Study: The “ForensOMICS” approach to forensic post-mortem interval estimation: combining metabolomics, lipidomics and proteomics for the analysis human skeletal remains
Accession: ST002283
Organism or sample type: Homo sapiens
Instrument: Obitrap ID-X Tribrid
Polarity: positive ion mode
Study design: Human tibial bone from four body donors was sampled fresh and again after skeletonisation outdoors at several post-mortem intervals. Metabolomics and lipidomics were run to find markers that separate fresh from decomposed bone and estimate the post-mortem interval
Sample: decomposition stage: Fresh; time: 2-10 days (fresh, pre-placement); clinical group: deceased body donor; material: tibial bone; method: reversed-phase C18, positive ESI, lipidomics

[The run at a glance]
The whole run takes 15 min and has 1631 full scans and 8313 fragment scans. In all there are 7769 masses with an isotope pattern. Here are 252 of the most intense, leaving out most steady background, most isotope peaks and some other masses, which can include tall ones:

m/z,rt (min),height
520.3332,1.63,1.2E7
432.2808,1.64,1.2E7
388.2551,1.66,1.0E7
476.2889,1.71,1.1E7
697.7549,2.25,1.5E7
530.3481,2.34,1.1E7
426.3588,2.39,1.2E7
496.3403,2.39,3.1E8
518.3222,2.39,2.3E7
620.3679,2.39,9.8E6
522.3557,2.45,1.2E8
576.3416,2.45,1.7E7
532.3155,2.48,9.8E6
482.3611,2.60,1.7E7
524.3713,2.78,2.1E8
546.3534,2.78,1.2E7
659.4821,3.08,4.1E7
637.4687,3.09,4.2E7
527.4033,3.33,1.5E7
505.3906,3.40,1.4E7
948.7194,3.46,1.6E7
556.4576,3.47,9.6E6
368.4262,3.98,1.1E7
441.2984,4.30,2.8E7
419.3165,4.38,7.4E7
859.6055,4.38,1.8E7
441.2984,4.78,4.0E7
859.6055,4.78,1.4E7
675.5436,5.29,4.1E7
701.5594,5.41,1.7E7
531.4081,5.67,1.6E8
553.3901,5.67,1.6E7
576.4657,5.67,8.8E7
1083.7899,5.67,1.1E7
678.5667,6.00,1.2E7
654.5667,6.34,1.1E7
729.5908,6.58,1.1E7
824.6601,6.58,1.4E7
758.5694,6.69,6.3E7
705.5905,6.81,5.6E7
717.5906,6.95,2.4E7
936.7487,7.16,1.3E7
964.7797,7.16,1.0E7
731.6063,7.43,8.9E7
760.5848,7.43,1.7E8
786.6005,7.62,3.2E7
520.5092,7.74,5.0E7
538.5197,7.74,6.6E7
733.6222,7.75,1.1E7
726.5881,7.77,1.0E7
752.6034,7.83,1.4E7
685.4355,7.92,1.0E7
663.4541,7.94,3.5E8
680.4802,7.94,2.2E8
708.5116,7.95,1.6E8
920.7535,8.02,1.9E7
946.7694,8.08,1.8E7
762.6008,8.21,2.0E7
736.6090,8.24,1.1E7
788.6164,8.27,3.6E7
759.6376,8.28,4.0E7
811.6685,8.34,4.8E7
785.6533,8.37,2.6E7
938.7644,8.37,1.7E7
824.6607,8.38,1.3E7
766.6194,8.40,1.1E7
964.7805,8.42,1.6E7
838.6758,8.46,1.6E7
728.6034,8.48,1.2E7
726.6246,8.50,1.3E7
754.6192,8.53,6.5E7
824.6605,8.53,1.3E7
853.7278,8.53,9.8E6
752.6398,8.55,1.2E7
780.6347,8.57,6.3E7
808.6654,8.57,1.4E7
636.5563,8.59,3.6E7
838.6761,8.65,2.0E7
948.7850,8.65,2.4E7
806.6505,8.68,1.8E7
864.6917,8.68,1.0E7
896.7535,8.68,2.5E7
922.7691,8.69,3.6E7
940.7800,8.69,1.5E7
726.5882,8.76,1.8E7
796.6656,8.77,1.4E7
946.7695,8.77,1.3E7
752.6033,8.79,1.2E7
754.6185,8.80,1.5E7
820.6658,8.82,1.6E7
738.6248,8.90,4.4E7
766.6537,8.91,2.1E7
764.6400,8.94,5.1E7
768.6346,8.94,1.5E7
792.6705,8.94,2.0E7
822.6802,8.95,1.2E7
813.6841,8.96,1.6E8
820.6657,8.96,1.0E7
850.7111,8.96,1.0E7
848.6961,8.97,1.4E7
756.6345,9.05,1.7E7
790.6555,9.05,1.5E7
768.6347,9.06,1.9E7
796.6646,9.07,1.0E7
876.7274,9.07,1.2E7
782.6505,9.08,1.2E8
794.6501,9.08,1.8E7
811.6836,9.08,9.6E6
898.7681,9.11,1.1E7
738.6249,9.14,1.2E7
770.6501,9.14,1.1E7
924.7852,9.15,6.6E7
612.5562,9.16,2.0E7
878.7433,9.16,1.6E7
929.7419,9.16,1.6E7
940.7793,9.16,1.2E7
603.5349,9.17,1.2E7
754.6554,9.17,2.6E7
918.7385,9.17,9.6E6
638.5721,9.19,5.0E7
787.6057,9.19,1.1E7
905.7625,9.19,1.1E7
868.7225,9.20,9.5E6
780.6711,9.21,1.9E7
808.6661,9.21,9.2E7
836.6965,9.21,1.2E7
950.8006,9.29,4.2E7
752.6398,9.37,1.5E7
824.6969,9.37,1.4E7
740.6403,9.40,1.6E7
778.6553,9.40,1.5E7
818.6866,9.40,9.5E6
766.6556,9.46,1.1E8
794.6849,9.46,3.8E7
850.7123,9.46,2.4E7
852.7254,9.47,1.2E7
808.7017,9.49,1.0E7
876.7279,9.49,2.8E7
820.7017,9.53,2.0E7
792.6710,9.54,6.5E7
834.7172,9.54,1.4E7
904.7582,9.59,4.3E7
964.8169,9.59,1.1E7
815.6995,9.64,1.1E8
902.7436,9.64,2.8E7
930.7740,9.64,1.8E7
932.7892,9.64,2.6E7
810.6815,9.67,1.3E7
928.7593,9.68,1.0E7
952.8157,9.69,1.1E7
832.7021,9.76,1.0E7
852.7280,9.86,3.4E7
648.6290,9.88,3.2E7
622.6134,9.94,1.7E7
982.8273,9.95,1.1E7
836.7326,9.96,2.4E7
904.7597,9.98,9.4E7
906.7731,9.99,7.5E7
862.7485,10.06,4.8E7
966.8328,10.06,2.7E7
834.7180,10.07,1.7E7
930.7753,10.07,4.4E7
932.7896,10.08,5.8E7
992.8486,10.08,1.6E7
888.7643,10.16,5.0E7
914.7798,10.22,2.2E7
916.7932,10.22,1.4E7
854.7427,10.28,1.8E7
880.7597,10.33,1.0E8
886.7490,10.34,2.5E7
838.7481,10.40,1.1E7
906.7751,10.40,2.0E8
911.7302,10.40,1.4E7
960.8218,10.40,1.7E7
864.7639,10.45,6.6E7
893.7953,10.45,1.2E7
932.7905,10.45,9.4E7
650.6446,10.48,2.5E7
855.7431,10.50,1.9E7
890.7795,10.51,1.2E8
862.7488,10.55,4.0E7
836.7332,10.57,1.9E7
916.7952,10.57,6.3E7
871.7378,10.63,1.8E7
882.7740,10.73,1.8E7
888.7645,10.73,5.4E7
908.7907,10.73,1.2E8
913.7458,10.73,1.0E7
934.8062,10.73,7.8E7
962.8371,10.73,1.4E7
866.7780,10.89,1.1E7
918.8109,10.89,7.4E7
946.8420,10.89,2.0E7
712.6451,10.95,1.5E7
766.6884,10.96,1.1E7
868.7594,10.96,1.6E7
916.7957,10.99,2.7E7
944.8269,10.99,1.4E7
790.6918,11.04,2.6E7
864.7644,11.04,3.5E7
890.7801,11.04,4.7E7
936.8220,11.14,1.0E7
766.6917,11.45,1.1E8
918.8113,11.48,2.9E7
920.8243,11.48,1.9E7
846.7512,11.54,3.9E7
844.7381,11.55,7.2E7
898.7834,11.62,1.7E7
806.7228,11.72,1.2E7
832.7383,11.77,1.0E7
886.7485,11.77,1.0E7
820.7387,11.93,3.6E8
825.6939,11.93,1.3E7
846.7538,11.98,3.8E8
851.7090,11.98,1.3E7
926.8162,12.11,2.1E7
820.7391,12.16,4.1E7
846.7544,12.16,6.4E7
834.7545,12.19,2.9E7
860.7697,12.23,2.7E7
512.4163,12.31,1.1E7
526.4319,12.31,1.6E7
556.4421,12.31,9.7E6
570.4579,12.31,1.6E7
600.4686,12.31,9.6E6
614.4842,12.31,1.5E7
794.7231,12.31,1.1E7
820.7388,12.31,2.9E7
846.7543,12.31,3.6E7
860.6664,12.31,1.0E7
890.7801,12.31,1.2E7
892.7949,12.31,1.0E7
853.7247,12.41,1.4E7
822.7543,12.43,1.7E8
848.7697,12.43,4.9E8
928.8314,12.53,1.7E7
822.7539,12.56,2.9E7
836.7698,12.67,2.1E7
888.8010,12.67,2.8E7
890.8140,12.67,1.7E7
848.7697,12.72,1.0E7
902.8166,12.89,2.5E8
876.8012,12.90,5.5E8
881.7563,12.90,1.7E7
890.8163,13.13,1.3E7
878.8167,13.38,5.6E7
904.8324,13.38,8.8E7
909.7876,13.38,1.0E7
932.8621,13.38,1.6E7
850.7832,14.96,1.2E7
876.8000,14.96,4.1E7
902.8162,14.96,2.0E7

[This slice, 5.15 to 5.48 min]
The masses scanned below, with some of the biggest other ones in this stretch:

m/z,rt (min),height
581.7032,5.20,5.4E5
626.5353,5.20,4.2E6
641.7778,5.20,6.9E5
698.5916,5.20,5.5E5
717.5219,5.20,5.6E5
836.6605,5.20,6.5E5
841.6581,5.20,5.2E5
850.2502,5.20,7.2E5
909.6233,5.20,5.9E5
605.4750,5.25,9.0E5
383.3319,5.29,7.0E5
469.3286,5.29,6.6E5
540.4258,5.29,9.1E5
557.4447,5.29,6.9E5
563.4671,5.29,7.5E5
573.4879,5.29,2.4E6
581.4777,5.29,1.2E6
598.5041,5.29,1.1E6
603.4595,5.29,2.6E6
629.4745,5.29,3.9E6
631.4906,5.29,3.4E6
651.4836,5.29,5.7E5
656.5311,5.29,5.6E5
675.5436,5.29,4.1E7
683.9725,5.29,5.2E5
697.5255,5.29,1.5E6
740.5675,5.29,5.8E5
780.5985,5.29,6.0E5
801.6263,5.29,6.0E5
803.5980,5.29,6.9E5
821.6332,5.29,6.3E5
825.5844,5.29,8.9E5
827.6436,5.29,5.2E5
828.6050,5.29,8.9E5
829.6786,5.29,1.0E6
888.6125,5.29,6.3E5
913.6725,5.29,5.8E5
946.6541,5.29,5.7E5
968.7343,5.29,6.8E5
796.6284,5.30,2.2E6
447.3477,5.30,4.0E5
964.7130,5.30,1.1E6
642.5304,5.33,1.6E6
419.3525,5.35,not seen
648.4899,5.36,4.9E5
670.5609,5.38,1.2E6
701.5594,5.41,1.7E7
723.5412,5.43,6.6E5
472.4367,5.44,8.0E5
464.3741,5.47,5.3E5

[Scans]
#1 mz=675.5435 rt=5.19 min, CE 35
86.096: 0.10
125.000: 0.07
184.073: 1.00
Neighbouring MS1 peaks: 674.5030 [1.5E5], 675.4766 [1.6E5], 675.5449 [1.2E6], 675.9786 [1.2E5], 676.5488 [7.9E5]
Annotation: Fragment formulas: 184.073 C5H15NO4P+, 125.000 C2H6O4P+, 86.096 C5H12N+. sphingomyelin; SM 32:1;O2; C37H75N2O6P; [M+H]+. Only the total of carbons and double bonds is known.

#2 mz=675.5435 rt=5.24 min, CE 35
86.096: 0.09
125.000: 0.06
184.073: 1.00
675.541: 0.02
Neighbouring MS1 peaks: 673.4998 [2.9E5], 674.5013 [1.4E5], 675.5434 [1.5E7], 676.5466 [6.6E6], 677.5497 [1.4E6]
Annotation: Assigned ions: 184.073 C5H15NO4P+, 125.000 C2H6O4P+, 86.096 C5H12N+. C37H76N2O6P+; most likely C37H75N2O6P as [M+H]+. No structure assigned. Estimated probability 0.96.

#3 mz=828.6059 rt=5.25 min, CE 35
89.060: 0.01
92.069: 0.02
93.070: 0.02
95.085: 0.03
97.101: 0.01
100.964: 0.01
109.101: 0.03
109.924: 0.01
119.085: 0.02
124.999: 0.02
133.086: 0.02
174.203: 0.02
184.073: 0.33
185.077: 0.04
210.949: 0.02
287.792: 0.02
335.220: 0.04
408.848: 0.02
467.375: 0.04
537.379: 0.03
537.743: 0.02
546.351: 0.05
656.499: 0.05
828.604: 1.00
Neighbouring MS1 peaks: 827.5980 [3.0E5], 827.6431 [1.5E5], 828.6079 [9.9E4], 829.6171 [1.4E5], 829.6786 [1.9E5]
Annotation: Low-mass fragments fit 109.101 C8H13+, 95.085 C7H11+, 93.070 C7H9+. No formula scored well. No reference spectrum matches.

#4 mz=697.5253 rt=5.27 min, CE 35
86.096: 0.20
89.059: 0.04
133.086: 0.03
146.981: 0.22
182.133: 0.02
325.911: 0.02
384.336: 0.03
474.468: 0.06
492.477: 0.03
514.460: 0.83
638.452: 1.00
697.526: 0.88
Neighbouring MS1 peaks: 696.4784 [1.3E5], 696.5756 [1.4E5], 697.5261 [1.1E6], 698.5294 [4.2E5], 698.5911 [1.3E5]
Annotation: Comes out with scan 1, and the two masses fit one molecule, C37H75N2O6P, as [M+H]+ there and [M+Na]+ here. Fragments: 638.452 C34H66NNaO6P+, 146.981 C2H5NaO4P+. Lipid SM 32:1;O2 (C37H75N2O6P, [M+Na]+); chains and positions are not fixed. Estimated probability 0.95.

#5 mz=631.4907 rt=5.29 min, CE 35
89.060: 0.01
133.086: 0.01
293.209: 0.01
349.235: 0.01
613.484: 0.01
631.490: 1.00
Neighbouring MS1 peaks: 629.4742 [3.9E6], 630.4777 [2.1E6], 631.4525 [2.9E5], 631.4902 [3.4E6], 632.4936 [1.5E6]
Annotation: Ion formula probably C37H68NaO6+.

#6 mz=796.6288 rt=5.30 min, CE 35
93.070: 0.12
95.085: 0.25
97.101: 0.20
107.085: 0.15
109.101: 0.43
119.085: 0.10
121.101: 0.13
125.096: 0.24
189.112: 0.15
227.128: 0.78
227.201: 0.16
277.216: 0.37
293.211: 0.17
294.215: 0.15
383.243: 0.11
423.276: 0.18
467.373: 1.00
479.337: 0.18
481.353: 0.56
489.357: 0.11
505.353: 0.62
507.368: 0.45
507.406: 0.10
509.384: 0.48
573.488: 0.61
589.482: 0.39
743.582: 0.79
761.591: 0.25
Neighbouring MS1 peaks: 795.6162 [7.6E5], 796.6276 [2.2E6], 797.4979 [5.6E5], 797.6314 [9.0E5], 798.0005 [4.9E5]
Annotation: Precursor loses H2O + NH3 to 761.591. Ion formula probably C46H86NO9+.

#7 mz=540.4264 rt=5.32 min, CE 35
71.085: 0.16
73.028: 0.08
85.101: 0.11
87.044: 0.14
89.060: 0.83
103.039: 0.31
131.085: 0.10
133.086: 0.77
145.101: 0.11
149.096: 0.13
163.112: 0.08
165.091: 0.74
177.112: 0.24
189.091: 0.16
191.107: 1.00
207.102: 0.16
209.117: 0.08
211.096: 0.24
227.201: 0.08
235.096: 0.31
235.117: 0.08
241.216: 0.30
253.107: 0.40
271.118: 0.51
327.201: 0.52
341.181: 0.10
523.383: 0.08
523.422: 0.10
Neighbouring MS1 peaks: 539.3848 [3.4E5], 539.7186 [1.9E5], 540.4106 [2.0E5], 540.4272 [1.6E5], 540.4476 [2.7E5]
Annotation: Ion formula probably C31H58NO6+. This spectrum alone may not be enough to confirm it. Estimated probability 0.71. The spectrum may be mixed.

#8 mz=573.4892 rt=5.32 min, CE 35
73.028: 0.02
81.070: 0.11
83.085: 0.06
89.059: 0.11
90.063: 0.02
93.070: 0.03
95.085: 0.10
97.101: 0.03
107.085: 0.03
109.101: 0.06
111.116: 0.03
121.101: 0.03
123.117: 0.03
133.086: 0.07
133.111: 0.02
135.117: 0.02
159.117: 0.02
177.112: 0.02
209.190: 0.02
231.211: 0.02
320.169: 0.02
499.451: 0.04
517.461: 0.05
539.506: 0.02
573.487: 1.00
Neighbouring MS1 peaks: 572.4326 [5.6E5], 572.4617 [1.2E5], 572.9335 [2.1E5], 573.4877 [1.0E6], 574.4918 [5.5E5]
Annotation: Fragment formulas: 109.101 C8H13+, 95.085 C7H11+, 83.085 C6H11+, 81.070 C6H9+. Ion formula probably C37H65O4+.

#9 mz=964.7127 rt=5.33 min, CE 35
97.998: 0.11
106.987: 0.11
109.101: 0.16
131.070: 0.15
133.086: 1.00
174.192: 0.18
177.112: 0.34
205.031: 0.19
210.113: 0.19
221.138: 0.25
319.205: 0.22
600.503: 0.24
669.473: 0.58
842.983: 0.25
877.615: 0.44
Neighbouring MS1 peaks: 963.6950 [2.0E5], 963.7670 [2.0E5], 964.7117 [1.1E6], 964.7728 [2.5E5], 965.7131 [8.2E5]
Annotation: Low-mass fragments fit 109.101 C8H13+. No formula scored well. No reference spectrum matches.

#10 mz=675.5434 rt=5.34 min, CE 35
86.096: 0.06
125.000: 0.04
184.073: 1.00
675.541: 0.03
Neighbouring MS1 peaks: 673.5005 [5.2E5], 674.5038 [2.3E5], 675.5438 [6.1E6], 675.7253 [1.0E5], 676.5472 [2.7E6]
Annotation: Assigned ions: 184.073 C5H15NO4P+, 125.000 C2H6O4P+, 86.096 C5H12N+. C37H76N2O6P+; most likely C37H75N2O6P as [M+H]+. No structure assigned. Estimated probability 0.96.

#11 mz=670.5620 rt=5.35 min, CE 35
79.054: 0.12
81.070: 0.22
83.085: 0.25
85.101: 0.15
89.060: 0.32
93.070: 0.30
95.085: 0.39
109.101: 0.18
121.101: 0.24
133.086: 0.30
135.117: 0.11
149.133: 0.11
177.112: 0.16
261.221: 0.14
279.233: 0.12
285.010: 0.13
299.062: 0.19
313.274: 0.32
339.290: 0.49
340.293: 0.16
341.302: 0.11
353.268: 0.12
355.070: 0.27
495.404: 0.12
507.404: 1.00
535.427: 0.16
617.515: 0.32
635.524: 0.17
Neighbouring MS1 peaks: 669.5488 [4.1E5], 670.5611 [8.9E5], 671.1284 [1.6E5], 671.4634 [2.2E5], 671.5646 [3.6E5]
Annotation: Precursor loses H2O + NH3 to 635.524. Peaks explained: 617.515 C39H69O5+, 339.290 C21H39O3+, 313.274 C19H37O3+, 95.085 C7H11+. Ion formula probably C39H76NO7+. Estimated probability 0.88.

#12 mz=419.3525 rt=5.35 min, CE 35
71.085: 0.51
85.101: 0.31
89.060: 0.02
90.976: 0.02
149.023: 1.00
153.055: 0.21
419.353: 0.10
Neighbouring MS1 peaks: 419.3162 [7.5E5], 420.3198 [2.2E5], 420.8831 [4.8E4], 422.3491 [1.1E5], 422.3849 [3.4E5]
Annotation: C27H47O3+; most likely C27H46O3 as [M+H]+. No structure assigned. This scan alone may not settle the call. Estimated probability 0.83.
Structure candidates for C27H46O3 [M+H]+, most likely first:
  CCCCCCCCCCCCCCCCCCCCC1=CC(=O)C=C(OC)C1=O (in silico) (7%)
  COc1c(O)cc(O)cc1CCC(C)CCCC(C)CCCC(C)CCC=C(C)C (3%)
  not listed (90%)

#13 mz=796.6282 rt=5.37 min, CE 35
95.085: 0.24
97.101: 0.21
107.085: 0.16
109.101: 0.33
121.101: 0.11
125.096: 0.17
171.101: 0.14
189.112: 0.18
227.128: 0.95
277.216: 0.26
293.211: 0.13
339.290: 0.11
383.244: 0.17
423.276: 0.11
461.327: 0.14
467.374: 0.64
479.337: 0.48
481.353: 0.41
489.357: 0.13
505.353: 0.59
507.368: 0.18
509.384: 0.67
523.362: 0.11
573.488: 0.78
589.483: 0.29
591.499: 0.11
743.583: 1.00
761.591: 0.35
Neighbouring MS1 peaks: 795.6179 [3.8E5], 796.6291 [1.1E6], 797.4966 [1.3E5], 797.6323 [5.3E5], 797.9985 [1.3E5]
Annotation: Precursor loses H2O + NH3 to 761.591. Fragments: 743.583 C46H79O7+, 573.488 C37H65O4+, 227.128 C12H19O4+. Ion formula probably C46H86NO9+.

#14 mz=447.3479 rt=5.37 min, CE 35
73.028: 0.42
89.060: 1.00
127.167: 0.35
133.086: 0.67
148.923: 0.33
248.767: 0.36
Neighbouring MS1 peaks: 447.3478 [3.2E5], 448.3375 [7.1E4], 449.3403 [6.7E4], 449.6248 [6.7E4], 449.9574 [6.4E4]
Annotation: C28H47O4+; most likely C28H46O4 as [M+H]+. No structure assigned. Estimated probability 0.70.

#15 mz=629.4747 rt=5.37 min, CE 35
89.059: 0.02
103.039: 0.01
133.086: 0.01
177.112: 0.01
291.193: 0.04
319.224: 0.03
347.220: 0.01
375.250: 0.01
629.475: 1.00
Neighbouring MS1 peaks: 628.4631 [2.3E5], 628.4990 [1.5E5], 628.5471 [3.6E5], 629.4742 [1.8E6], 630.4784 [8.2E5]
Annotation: Ion formula probably C37H66NaO6+.

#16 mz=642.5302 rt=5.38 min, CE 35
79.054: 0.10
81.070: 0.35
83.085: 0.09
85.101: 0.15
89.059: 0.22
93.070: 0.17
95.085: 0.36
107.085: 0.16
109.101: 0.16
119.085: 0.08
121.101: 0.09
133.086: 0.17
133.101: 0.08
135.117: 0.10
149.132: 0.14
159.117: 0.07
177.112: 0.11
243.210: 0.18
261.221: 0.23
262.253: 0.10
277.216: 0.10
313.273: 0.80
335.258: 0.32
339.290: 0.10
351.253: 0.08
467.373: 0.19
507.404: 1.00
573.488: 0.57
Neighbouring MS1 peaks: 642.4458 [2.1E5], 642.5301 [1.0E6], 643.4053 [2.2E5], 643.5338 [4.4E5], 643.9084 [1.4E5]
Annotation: Fragments: 467.373 C28H51O5+, 335.258 C21H35O3+, 313.273 C19H37O3+, 261.221 C18H29O+, 95.085 C7H11+, 81.070 C6H9+. Ion formula probably C37H72NO7+. Estimated probability 0.56.

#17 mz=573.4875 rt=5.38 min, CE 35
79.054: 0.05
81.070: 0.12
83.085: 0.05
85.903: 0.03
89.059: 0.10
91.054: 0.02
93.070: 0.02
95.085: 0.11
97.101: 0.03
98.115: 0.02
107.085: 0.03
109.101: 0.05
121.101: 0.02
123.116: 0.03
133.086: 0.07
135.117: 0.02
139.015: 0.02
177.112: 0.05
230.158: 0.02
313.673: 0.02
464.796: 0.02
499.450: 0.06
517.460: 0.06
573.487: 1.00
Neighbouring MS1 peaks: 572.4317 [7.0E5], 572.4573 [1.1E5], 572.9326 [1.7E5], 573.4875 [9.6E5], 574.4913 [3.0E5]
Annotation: Ion formula probably C37H65O4+.

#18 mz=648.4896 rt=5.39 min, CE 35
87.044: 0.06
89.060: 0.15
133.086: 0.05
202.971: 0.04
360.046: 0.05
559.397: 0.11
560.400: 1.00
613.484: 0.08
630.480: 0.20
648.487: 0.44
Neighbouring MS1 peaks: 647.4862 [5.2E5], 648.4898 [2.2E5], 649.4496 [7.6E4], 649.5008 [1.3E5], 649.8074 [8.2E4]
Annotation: Precursor loses H2O to 630.480. Low-mass fragments fit 89.060 C4H9O2+, 87.044 C4H7O2+. No formula scored well. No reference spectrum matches.

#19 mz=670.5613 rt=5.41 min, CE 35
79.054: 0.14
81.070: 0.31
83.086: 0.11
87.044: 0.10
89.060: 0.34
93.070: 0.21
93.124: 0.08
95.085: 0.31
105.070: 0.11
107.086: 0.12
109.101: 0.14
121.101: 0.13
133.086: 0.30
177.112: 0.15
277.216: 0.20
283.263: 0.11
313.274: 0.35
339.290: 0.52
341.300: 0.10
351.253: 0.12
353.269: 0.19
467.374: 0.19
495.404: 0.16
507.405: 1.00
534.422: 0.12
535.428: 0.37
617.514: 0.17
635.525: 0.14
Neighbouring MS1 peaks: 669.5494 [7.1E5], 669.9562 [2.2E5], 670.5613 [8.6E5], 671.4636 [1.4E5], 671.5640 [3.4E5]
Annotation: Precursor loses H2O + NH3 to 635.525. Ion formula probably C39H76NO7+. This scan alone may not settle the call. Estimated probability 0.86.

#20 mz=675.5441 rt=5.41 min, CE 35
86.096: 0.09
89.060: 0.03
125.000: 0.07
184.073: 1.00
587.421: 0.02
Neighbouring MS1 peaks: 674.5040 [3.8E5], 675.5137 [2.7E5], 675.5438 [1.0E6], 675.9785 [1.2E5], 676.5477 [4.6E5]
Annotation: Assigned ions: 184.073 C5H15NO4P+, 125.000 C2H6O4P+, 86.096 C5H12N+. Level 3: SM 32:1;O2 | C37H75N2O6P | [M+H]+.

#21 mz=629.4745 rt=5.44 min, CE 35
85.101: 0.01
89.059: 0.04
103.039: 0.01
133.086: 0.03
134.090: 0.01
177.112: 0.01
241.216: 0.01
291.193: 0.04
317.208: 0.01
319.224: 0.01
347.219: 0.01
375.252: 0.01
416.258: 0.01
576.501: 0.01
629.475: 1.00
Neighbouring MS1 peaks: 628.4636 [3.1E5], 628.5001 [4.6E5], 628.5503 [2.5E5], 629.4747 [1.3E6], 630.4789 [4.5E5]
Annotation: Ion formula probably C37H66NaO6+.

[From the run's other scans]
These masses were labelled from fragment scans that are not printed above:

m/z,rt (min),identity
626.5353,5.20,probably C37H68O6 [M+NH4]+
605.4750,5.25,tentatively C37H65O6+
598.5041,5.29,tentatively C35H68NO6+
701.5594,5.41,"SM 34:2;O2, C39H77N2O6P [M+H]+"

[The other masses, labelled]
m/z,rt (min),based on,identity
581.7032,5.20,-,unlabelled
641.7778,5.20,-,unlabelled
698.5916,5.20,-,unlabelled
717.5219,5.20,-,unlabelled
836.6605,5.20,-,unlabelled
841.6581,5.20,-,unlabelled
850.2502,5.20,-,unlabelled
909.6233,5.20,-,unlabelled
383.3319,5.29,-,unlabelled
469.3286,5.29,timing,probably [M+Na]+ of the molecule that gives 447.3477 (C28H46O4)
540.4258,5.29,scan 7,tentatively C31H58NO6+ (the spectrum may be mixed)
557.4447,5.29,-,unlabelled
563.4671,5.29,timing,probably [M+H-H2O]+ of the molecule that gives 598.5041 (tentatively C35H64O6)
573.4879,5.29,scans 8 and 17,tentatively C37H65O4+
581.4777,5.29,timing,probably [M+H]+ of the molecule that gives 598.5041 (tentatively C35H64O6)
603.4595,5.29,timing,probably [M+Na]+ of the molecule that gives 598.5041 (tentatively C35H64O6)
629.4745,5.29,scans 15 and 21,tentatively C37H66NaO6+
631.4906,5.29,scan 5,tentatively C37H68NaO6+
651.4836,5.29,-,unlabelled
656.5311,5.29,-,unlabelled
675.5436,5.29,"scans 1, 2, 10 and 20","SM 32:1;O2, C37H75N2O6P [M+H]+"
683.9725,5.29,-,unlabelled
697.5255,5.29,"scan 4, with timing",probably [M+Na]+ of the molecule that gives 675.5436 (SM 32:1;O2)
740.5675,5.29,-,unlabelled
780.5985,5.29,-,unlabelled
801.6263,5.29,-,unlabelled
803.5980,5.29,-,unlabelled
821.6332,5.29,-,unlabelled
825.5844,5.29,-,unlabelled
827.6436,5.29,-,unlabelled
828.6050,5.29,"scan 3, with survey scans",probably an isotope peak of 827.5984
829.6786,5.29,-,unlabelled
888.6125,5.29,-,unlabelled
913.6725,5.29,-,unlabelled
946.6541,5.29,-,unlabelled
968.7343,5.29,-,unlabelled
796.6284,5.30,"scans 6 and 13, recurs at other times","tentatively C46H86NO9+ (perhaps background, or a peak's tail)"
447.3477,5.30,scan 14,probably C28H46O4 [M+H]+
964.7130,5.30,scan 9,unlabelled
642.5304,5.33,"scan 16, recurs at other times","tentatively C37H72NO7+ (perhaps background, or a peak's tail)"
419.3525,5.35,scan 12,"probably C27H46O3 [M+H]+ (not in the survey scan, so doubtful)"
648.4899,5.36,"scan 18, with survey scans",probably an isotope peak of 647.4858
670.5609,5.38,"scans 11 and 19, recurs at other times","tentatively C39H76NO7+ (perhaps background, or a peak's tail)"
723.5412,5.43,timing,probably [M+Na]+ of the molecule that gives 701.5594 (SM 34:2;O2)
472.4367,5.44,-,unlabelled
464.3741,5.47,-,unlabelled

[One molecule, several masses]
- At 5.29 min, 2 masses probably come from one molecule, SM 32:1;O2 (C37H75N2O6P): 675.5436 [M+H]+ and 697.5255 [M+Na]+.
- At 5.29 min, 4 masses probably come from one molecule, C35H64O6: 598.5041 [M+NH4]+, 581.4777 [M+H]+, 603.4595 [M+Na]+ and 563.4671 [M+H-H2O]+.
- At 5.30 min, 2 masses probably come from one molecule, C28H46O4: 447.3477 [M+H]+ and 469.3286 [M+Na]+.
- At 5.41 min, 2 masses probably come from one molecule, SM 34:2;O2 (C39H77N2O6P): 701.5594 [M+H]+ and 723.5412 [M+Na]+.